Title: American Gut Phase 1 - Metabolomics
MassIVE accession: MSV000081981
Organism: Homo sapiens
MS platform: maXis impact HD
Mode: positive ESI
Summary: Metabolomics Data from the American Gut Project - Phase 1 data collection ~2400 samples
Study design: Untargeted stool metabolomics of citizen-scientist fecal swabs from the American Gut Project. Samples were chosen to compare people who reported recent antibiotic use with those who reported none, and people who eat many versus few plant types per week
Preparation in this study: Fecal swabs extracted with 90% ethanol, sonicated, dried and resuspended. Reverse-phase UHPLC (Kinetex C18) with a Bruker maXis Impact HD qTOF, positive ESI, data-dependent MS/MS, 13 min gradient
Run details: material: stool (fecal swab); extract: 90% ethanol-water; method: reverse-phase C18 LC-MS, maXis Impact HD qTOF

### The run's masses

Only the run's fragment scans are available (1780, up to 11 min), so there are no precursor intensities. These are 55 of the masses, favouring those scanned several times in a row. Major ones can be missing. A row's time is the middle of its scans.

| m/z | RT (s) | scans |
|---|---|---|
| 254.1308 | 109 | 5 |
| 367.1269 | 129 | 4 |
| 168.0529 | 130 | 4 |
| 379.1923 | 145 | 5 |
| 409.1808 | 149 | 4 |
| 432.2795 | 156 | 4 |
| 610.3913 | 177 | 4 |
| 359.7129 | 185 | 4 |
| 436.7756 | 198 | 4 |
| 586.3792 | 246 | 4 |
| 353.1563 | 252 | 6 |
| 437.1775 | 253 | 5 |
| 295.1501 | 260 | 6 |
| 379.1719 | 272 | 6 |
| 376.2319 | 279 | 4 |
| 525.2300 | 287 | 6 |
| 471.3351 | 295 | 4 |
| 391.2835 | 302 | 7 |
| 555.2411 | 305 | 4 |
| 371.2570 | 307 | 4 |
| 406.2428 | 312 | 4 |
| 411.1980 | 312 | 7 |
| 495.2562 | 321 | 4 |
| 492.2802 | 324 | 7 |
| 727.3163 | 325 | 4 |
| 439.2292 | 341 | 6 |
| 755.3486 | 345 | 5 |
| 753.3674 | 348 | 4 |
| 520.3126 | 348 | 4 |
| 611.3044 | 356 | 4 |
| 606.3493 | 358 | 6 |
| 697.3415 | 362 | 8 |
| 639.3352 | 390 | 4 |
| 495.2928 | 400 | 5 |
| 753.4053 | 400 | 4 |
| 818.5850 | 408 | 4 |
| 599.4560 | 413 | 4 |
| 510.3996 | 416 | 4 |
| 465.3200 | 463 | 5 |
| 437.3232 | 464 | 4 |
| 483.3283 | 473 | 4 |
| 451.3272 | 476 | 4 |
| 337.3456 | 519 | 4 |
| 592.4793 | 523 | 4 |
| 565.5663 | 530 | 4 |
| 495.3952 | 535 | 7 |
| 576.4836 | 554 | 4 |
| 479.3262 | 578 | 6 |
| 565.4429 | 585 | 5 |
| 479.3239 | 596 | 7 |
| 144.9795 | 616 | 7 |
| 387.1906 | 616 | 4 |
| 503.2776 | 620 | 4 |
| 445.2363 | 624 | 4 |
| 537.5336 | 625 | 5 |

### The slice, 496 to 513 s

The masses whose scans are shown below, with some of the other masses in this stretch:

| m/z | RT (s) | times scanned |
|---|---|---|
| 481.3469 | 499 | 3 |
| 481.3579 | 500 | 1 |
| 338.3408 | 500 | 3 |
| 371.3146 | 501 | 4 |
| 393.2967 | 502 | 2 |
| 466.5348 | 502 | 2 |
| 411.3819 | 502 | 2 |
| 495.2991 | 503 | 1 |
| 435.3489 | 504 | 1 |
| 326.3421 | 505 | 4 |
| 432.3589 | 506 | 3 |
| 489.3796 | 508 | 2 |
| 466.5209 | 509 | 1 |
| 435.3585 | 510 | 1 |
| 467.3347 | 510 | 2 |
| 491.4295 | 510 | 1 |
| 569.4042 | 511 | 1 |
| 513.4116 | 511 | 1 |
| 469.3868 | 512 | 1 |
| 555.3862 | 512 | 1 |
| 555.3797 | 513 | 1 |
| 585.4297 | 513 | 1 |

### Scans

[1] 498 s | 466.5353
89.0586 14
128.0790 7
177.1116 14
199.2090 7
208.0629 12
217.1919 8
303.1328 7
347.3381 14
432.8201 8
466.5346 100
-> Ion formula probably C32H68N+. A better scan would help confirm this.

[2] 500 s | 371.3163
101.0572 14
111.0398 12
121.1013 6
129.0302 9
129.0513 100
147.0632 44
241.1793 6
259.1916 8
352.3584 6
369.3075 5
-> Composition C22H43O4+; not identified further. A better scan would help confirm this. Much of the strong signal is not assigned to this ion.

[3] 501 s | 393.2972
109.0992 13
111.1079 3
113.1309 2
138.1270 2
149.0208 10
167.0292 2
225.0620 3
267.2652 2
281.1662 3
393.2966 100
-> Ion formula probably C22H42NaO4+.

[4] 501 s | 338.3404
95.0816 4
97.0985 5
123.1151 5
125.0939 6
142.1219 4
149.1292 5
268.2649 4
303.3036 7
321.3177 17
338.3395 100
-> Ion formula probably C22H44NO+.

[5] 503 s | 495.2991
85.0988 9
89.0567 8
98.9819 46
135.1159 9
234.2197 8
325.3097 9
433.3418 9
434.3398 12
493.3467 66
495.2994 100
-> Composition C29H45NaO3P+; not identified further. This ion alone may not settle the call.

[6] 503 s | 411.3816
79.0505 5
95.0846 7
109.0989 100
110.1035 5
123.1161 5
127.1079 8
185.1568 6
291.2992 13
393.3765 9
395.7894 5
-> Composition C26H51O3+; not identified further. A better scan would help confirm this. Much of the strong signal is not assigned to this ion.

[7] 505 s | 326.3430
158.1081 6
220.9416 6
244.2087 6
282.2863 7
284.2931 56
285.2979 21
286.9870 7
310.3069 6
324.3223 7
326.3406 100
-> Composition C21H44NO+; not identified further. A better scan would help confirm this.

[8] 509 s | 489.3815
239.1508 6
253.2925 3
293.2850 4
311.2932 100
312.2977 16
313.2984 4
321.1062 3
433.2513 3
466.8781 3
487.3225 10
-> Ion formula probably C27H53O7+. A better scan would help confirm this.
Assigned peaks: 311.2932 C20H39O2+

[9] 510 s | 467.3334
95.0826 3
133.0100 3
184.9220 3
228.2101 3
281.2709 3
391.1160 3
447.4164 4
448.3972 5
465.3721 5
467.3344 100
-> Ion formula probably C25H48NaO6+. This ion alone may not settle the call.

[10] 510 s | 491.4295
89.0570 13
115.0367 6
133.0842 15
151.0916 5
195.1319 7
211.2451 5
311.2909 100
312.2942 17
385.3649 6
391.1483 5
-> Composition C28H59O6+; not identified further. A better scan would help confirm this. Much of the strong signal is not assigned to this ion.

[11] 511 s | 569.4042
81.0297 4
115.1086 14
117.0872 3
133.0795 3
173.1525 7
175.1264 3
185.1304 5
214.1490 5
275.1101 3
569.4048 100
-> Ion formula probably C30H58NaO8+. A better scan would help confirm this.

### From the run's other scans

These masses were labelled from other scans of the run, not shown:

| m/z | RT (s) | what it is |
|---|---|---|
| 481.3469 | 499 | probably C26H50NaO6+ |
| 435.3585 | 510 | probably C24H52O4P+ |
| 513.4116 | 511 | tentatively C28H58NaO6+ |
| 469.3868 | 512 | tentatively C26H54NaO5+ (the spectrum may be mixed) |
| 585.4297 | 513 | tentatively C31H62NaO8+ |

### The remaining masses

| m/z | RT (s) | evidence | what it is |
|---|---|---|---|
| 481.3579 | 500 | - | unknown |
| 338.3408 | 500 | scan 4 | tentatively C22H44NO+ |
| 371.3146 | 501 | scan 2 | probably C22H43O4+ (the spectrum may be mixed) |
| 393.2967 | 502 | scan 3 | tentatively C22H42NaO4+ |
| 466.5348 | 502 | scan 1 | tentatively C32H68N+ |
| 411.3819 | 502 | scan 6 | probably C26H51O3+ (the spectrum may be mixed) |
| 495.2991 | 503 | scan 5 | probably C29H45NaO3P+ |
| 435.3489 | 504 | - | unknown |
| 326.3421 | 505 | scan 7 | probably C21H44NO+ |
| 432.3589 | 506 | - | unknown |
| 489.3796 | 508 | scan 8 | tentatively C27H53O7+ |
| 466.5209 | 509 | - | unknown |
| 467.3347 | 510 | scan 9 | tentatively C25H48NaO6+ |
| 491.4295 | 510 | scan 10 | probably C28H59O6+ (the spectrum may be mixed) |
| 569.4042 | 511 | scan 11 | tentatively C30H58NaO8+ |
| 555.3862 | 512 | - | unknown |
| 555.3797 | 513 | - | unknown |